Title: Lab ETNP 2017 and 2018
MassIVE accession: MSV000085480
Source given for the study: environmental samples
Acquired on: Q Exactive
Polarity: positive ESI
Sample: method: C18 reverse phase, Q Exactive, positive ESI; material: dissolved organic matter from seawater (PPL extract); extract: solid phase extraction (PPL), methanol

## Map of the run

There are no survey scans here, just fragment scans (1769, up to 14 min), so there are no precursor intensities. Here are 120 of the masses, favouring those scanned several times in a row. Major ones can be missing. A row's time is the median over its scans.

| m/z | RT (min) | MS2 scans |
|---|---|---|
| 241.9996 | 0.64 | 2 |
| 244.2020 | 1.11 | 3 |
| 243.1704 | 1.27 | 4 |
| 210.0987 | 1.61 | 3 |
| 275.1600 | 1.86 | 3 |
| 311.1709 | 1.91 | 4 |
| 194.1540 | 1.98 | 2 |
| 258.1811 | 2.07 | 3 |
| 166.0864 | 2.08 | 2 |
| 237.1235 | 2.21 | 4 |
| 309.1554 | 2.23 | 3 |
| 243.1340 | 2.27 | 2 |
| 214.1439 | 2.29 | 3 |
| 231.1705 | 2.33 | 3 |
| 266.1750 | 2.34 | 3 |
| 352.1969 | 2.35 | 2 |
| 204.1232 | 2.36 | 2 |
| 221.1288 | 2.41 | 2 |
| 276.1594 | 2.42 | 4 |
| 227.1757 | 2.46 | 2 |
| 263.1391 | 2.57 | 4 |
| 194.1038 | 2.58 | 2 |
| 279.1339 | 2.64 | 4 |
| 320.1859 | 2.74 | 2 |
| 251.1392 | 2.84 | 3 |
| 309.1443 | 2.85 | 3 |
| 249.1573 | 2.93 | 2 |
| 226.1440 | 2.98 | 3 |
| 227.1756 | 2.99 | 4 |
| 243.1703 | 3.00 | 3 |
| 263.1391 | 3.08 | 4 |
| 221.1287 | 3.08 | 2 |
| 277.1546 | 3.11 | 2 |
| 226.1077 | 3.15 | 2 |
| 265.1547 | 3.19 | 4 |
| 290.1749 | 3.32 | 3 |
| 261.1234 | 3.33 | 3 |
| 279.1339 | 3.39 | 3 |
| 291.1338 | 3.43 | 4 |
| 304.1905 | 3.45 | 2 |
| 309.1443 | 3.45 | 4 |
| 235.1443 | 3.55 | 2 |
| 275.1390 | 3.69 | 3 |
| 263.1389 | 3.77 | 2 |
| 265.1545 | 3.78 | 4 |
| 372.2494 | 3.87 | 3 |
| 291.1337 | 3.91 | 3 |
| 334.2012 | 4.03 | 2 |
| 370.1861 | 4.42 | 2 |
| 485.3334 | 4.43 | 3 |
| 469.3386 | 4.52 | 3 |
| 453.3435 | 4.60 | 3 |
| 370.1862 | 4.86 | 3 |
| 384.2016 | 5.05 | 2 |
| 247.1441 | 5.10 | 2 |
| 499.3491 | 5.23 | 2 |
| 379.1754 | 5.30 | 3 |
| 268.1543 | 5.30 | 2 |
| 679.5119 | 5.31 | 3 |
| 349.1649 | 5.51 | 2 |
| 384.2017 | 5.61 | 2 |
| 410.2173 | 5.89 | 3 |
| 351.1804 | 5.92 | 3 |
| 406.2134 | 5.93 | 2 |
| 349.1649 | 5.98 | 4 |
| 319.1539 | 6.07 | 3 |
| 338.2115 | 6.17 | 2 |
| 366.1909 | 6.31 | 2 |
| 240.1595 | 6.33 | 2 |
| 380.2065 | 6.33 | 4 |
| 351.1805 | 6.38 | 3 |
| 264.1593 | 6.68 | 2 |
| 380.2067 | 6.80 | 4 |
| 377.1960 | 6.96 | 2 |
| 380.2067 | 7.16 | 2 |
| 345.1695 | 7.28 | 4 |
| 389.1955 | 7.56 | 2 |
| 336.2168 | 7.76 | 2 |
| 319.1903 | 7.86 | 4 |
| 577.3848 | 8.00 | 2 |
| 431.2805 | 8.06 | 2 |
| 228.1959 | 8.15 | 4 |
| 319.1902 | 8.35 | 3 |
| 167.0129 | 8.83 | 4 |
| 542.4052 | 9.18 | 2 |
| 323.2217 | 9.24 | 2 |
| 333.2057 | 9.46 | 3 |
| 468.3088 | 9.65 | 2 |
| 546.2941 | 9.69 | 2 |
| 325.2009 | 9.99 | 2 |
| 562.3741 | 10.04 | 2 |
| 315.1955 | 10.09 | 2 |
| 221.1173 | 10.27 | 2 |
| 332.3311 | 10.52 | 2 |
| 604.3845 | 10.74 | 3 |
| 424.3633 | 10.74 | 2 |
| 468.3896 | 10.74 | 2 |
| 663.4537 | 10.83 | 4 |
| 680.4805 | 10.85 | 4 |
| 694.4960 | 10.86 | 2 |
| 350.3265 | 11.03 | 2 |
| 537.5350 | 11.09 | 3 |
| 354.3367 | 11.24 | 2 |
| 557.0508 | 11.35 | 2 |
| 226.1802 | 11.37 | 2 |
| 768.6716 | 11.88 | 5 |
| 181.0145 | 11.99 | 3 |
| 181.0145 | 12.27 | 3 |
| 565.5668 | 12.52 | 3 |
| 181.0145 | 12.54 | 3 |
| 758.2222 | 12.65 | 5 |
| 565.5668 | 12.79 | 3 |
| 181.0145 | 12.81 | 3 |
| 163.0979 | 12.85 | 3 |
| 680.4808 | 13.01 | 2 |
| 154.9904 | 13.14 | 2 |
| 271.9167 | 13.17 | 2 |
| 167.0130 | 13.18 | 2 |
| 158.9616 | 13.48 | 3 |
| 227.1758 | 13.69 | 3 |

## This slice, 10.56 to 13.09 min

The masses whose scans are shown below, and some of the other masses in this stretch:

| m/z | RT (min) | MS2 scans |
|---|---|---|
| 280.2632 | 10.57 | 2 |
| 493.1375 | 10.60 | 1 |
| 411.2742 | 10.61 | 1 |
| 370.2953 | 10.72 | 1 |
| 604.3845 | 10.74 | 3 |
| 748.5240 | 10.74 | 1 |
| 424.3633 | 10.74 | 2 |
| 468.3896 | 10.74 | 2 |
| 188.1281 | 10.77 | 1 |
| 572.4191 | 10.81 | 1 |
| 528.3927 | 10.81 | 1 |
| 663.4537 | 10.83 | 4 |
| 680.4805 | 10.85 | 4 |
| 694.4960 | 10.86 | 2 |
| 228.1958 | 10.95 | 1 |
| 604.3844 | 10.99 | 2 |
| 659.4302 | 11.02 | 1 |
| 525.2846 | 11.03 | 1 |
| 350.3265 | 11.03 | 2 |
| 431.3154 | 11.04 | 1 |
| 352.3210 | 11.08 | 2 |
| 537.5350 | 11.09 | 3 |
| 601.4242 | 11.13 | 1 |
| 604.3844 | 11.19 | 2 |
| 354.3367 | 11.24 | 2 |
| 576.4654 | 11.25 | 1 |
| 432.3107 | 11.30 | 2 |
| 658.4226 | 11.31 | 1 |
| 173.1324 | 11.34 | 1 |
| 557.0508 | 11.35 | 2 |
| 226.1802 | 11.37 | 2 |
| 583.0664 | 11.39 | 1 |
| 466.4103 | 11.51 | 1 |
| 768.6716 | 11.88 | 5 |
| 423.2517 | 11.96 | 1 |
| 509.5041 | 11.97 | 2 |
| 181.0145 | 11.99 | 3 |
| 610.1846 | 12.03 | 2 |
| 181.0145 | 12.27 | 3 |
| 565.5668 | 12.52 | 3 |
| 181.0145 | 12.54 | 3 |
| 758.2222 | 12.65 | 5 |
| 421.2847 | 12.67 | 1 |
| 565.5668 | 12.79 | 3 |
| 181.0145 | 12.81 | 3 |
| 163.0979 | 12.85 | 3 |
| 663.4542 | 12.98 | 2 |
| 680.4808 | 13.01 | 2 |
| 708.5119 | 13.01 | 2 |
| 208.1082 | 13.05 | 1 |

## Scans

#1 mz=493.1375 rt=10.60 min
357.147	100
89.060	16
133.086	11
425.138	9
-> By mass alone: 133.086 C6H13O3+, 89.060 C4H9O2+. Tentative formulas, best first: C27H22N2NaO6+ 0.21.

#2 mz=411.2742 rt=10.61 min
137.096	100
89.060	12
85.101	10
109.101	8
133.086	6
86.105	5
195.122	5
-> Tentative composition C23H39O6+. Estimated probability 0.60.
Ranked candidates for C23H38O6 [M+H]+:
- CCC1CC(C)C(=O)C=CC(C)=CC(CO)C(CC)OC(=O)CC(O)C(C)C1O, p=17%
- CCC1CC(C)C(=O)C=CC(C)=CC(C)C(C(C)O)OC(=O)CC(O)C(C)C1O, p=7%
- CCC1CC(C)C(=O)C=CC2(C)OC2C(C)C(CC)OC(=O)CC(O)C(C)C1O, p=6%
- none of these, p=70%
Fragment ions:
- 85.101 C6H13+
- 109.101 C8H13+
- 137.096 C9H13O+
- 195.122 C8H19O5+

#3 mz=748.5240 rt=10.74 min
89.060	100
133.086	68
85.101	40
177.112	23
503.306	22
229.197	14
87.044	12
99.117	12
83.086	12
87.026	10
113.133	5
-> By mass alone: 133.086 C6H13O3+, 113.133 C8H17+, 99.117 C7H15+, 89.060 C4H9O2+, 87.044 C4H7O2+, 85.101 C6H13+, 83.086 C6H11+.

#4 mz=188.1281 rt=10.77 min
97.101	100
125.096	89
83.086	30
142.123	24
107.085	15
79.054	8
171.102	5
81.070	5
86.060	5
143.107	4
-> Level 3: related to the [M+H]+ ion of Azelaic acid, O=C(O)CCCCCCCC(=O)O, with +HN -O (-0.9840 Da). Likely C9H17NO3, observed as [M+H]+. Likely change: O replaced by NH (such as acid to amide). Treat the relationship as a lead only.
Fragment ions:
- 79.054 C6H7+
- 81.070 C6H9+
- 83.086 C6H11+
- 86.060 C4H8NO+
- 97.101 C7H13+
- 107.085 C8H11+
- 125.096 C8H13O+
- 142.123 C8H16NO+
- 143.107 C8H15O2+
- 171.102 C9H15O3+

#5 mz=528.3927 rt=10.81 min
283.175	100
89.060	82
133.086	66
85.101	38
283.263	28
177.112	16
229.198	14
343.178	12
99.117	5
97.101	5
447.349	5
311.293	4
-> By mass alone: 133.086 C6H13O3+, 99.117 C7H15+, 89.060 C4H9O2+, 85.101 C6H13+.

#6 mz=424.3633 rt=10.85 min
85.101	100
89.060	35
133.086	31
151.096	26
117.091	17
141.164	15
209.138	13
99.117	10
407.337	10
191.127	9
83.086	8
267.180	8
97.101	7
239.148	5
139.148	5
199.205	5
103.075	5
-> Ion C22H50NO6+, likely [M+NH4]+ of C22H46O6; structure open. Estimated probability 0.98. Likely class: Organooxygen compounds.
Ranked candidates for C22H46O6 [M+NH4]+:
- CCCCCCCCCCOCC(C)OCC(C)OCCOCCOCCO (in silico), p=17%
- none of these, p=83%
Fragment ions:
- 83.086 C6H11+
- 85.101 C6H13+
- 97.101 C7H13+
- 99.117 C7H15+
- 103.075 C5H11O2+
- 117.091 C6H13O2+
- 139.148 C10H19+
- 141.164 C10H21+
- 151.096 C6H15O4+
- 191.127 C9H19O4+
- 199.205 C13H27O+
- 209.138 C9H21O5+
- 239.148 C10H23O6+
- 267.180 C12H27O6+
- 407.337 C22H47O6+

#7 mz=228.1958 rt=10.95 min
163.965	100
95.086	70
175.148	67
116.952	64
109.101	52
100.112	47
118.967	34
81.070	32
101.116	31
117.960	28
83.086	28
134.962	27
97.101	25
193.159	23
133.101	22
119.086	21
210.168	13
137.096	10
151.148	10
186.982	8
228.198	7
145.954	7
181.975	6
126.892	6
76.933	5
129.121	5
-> Ion formula C13H26NO2+; adduct and structure open. Estimated probability 0.99.
Fragment ions:
- 81.070 C6H9+
- 83.086 C6H11+
- 95.086 C7H11+
- 97.101 C7H13+
- 100.112 C6H14N+
- 109.101 C8H13+
- 119.086 C9H11+
- 133.101 C10H13+
- 151.148 C11H19+
- 175.148 C13H19+
- 193.159 C13H21O+
- 228.198 C13H26NO2+ (precursor)

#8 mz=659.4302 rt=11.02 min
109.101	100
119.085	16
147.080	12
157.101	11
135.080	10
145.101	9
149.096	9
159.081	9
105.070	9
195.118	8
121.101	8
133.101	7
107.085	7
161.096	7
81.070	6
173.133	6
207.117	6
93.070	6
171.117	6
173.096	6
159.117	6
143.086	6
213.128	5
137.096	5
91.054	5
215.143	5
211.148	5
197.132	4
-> Fucoxanthin, C42H58O6, [M+H]+, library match (level 2). SMILES CC(=O)OC1CC(C)(C)C(=C=CC(C)=CC=CC(C)=CC=CC=C(C)C=CC=C(C)C(=O)CC23OC2(C)CC(O)CC3(C)C)C(C)(O)C1.
Fragment ions:
- 81.070 C6H9+
- 93.070 C7H9+
- 105.070 C8H9+
- 107.085 C8H11+
- 109.101 C8H13+
- 119.085 C9H11+
- 121.101 C9H13+
- 133.101 C10H13+
- 135.080 C9H11O+
- 137.096 C9H13O+
- 143.086 C11H11+
- 145.101 C11H13+
- 147.080 C10H11O+
- 149.096 C10H13O+
- 157.101 C12H13+
- 159.081 C11H11O+
- 159.117 C12H15+
- 161.096 C11H13O+
- 171.117 C13H15+
- 173.096 C12H13O+
- 173.133 C13H17+
- 195.118 C15H15+
- 197.132 C15H17+
- 207.117 C16H15+
- 211.148 C16H19+
- 213.128 C15H17O+
- 215.143 C15H19O+

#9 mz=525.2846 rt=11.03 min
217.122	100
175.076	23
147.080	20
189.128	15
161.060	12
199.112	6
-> Formula only (level 4): C31H40O7, [M+H]+.
Fragment ions:
- 147.080 C10H11O+
- 161.060 C10H9O2+
- 175.076 C11H11O2+
- 189.128 C13H17O+
- 199.112 C14H15O+
- 217.122 C14H17O2+

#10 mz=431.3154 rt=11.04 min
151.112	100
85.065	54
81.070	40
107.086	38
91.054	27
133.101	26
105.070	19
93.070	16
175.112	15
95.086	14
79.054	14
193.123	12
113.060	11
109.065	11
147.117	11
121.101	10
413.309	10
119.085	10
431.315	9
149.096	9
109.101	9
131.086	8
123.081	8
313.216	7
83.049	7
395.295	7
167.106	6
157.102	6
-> Ion formula C27H43O4+; adduct and structure open. Estimated probability 0.98.
Fragment ions:
- 79.054 C6H7+
- 81.070 C6H9+
- 83.049 C5H7O+
- 85.065 C5H9O+
- 91.054 C7H7+
- 93.070 C7H9+
- 95.086 C7H11+
- 105.070 C8H9+
- 107.086 C8H11+
- 109.065 C7H9O+
- 109.101 C8H13+
- 113.060 C6H9O2+
- 119.085 C9H11+
- 121.101 C9H13+
- 123.081 C8H11O+
- 131.086 C10H11+
- 133.101 C10H13+
- 147.117 C11H15+
- 149.096 C10H13O+
- 151.112 C10H15O+
- 157.102 C12H13+
- 167.106 C10H15O2+
- 175.112 C12H15O+
- 193.123 C12H17O2+
- 313.216 C21H29O2+
- 395.295 C27H39O2+
- 431.315 C27H43O4+ (precursor)

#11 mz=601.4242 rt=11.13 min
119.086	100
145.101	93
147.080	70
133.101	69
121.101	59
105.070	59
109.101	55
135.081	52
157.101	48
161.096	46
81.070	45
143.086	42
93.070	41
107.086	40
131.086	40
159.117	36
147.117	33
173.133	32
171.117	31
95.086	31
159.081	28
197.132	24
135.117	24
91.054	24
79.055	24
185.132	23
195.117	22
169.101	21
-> Ion formula C40H57O4+; adduct and structure open. This scan alone may not settle the call. Estimated probability 0.96.
Fragment ions:
- 79.055 C6H7+
- 81.070 C6H9+
- 91.054 C7H7+
- 93.070 C7H9+
- 95.086 C7H11+
- 105.070 C8H9+
- 107.086 C8H11+
- 109.101 C8H13+
- 119.086 C9H11+
- 121.101 C9H13+
- 131.086 C10H11+
- 133.101 C10H13+
- 135.081 C9H11O+
- 135.117 C10H15+
- 143.086 C11H11+
- 145.101 C11H13+
- 147.080 C10H11O+
- 147.117 C11H15+
- 157.101 C12H13+
- 159.081 C11H11O+
- 159.117 C12H15+
- 161.096 C11H13O+
- 169.101 C13H13+
- 171.117 C13H15+
- 173.133 C13H17+
- 185.132 C14H17+
- 195.117 C15H15+
- 197.132 C15H17+

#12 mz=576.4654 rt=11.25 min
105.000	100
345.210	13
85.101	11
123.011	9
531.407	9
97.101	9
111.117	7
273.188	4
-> Ion formula C32H66NO5S+; adduct and structure open. Estimated probability 0.96.
Fragment ions:
- 85.101 C6H13+
- 97.101 C7H13+
- 105.000 C3H5O2S+
- 111.117 C8H15+
- 123.011 C3H7O3S+
- 273.188 C15H29O2S+
- 531.407 C30H59O5S+

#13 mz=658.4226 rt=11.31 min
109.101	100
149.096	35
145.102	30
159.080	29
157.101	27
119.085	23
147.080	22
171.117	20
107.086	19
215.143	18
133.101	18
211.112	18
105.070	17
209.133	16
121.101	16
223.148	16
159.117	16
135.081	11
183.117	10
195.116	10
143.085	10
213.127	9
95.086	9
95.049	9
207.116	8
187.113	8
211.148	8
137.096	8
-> By mass alone: 171.117 C13H15+, 157.101 C12H13+, 149.096 C10H13O+, 143.085 C11H11+, 137.096 C9H13O+, 135.081 C9H11O+, 133.101 C10H13+, 121.101 C9H13+, 119.085 C9H11+, 109.101 C8H13+, 107.086 C8H11+, 105.070 C8H9+, 95.086 C7H11+, 95.049 C6H7O+. Tentative formulas, best first: C38H61NO6P+ 0.33.

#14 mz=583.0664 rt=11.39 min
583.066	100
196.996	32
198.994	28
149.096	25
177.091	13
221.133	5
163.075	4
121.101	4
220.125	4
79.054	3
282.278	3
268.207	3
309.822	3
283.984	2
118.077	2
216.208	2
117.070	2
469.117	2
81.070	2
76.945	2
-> By mass alone: 149.096 C10H13O+, 121.101 C9H13+, 117.070 C9H9+, 81.070 C6H9+, 79.054 C6H7+.

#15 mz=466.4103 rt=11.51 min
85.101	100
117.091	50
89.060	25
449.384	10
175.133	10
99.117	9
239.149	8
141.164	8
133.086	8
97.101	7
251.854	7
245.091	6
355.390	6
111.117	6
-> Ion C25H56NO6+, likely [M+NH4]+ of C25H52O6; structure open. Estimated probability 0.96. Likely class: Organooxygen compounds.
Ranked candidates for C25H52O6 [M+NH4]+:
- CCCCCCCCCCOCC(C)OCC(C)OCC(C)OCC(C)OCC(C)O (in silico), p=19%
- CCCCCCCCCCOC(C)COC(C)COC(C)COC(C)COC(C)CO, p=4%
- none of these, p=77%
Fragment ions:
- 85.101 C6H13+
- 97.101 C7H13+
- 99.117 C7H15+
- 111.117 C8H15+
- 117.091 C6H13O2+
- 141.164 C10H21+
- 175.133 C9H19O3+
- 239.149 C10H23O6+
- 449.384 C25H53O6+

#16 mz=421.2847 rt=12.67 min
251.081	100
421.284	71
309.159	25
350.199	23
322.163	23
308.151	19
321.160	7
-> Ion C27H37N2O2+, likely [M+H]+ of C27H36N2O2; structure open. Estimated probability 0.99. Likely class: Anthracenes.
Ranked candidates for C27H36N2O2 [M+H]+:
- 1-(2-ethylhexylamino)-4-(pentylamino)anthracene-9,10-dione, CCCCCNc1ccc(NCC(CC)CCCC)c2c1C(=O)c1ccccc1C2=O, p=10%
- CCCCCCCCNc1ccc(NCCCCC)c2c1C(=O)c1ccccc1C2=O (in silico), p=9%
- CCCCC(CC)CNc1ccc(NCCC(C)C)c2c1C(=O)c1ccccc1C2=O, p=9%
- none of these, p=72%
Fragment ions:
- 251.081 C15H11N2O2+
- 308.151 C19H20N2O2+•
- 309.159 C19H21N2O2+
- 321.160 C20H21N2O2+
- 350.199 C22H26N2O2+•
- 421.284 C27H37N2O2+ (precursor)

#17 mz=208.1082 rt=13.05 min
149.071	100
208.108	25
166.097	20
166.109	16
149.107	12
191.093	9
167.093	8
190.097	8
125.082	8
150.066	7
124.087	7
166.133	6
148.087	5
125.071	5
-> Ion C10H14N3O2+, likely [M+H]+ of C10H13N3O2; structure open. Estimated probability 0.78.
Fragment ions:
- 124.087 C6H10N3+
- 125.071 C6H9N2O+
- 148.087 C8H10N3+
- 149.071 C8H9N2O+
- 149.107 C9H13N2+
- 150.066 C7H8N3O+
- 166.097 C8H12N3O+
- 166.109 C9H14N2O+•
- 190.097 C10H12N3O+
- 208.108 C10H14N3O2+ (precursor)

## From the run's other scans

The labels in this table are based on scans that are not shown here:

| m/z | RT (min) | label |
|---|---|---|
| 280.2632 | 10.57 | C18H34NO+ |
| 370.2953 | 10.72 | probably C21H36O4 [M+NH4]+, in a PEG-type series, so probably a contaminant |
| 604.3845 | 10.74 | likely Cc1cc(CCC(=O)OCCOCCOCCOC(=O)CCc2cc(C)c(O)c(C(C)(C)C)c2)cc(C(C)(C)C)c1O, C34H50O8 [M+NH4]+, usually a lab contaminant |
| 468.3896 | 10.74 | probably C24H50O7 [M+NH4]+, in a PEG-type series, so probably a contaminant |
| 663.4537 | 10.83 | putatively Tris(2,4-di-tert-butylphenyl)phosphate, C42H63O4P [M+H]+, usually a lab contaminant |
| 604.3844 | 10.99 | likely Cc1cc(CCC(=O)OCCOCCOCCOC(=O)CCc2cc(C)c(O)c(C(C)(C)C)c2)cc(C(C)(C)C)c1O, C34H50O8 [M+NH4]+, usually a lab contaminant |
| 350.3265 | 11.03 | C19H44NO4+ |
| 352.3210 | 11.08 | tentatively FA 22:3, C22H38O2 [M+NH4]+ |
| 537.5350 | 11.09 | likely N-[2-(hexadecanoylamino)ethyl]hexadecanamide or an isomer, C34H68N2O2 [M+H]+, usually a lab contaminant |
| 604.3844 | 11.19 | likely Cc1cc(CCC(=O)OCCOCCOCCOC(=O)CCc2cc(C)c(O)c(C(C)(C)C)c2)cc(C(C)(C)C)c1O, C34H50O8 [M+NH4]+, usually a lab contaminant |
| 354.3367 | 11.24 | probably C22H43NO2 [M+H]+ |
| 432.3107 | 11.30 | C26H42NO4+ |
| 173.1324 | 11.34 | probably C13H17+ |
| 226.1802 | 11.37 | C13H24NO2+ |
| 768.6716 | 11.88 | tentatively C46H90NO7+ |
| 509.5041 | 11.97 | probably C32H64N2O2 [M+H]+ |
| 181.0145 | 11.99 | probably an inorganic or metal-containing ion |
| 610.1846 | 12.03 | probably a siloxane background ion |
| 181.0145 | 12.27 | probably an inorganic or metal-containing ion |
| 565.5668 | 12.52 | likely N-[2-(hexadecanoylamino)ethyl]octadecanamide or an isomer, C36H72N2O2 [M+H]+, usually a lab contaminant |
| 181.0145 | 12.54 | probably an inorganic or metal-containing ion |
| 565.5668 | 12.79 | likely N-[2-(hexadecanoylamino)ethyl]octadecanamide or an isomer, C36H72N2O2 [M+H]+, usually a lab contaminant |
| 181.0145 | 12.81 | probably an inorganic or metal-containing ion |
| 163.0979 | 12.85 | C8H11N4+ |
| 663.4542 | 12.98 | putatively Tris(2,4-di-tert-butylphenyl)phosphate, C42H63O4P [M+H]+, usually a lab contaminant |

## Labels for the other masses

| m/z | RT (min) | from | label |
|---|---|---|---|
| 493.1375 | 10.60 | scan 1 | no label |
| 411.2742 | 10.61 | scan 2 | tentatively C23H39O6+ |
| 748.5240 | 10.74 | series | probably a PEG-type polymer or detergent, in a series with steps of C2H4O |
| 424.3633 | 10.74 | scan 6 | probably C22H46O6 [M+NH4]+, in a PEG-type series, so probably a contaminant |
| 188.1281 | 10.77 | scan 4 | probably C9H17NO3 [M+H]+ |
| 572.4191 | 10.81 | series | probably a PEG-type polymer or detergent, in a series with steps of C2H4O |
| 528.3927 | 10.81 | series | probably a PEG-type polymer or detergent, in a series with steps of C2H4O |
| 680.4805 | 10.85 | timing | probably [M+NH4]+ of the molecule that gives 663.4537 (putatively Tris(2,4-di-tert-butylphenyl)phosphate), usually a lab contaminant |
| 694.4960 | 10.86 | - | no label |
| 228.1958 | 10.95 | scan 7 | C13H26NO2+ |
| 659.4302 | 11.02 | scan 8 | putatively Fucoxanthin, C42H58O6 [M+H]+ |
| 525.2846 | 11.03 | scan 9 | probably C31H40O7 [M+H]+ |
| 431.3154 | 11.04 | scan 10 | C27H43O4+ |
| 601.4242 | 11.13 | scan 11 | probably C40H57O4+ |
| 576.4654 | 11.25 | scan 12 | C32H66NO5S+ |
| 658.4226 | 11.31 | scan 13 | no label |
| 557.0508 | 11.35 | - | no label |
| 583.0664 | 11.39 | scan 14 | no label |
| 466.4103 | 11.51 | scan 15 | probably C25H52O6 [M+NH4]+ |
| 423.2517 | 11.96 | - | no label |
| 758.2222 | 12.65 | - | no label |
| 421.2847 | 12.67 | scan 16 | probably C27H36N2O2 [M+H]+ |
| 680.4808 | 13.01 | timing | probably [M+NH4]+ of the molecule that gives 663.4542 (putatively Tris(2,4-di-tert-butylphenyl)phosphate), usually a lab contaminant |
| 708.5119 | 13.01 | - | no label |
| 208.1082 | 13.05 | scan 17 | probably C10H13N3O2 [M+H]+ |

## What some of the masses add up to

- At 10.83 min, 2 masses probably come from one molecule, putatively Tris(2,4-di-tert-butylphenyl)phosphate (C42H63O4P), usually a lab contaminant: 663.4537 [M+H]+ and 680.4805 [M+NH4]+.
- At 12.98 min, 2 masses probably come from one molecule, putatively Tris(2,4-di-tert-butylphenyl)phosphate (C42H63O4P), usually a lab contaminant: 663.4542 [M+H]+ and 680.4808 [M+NH4]+.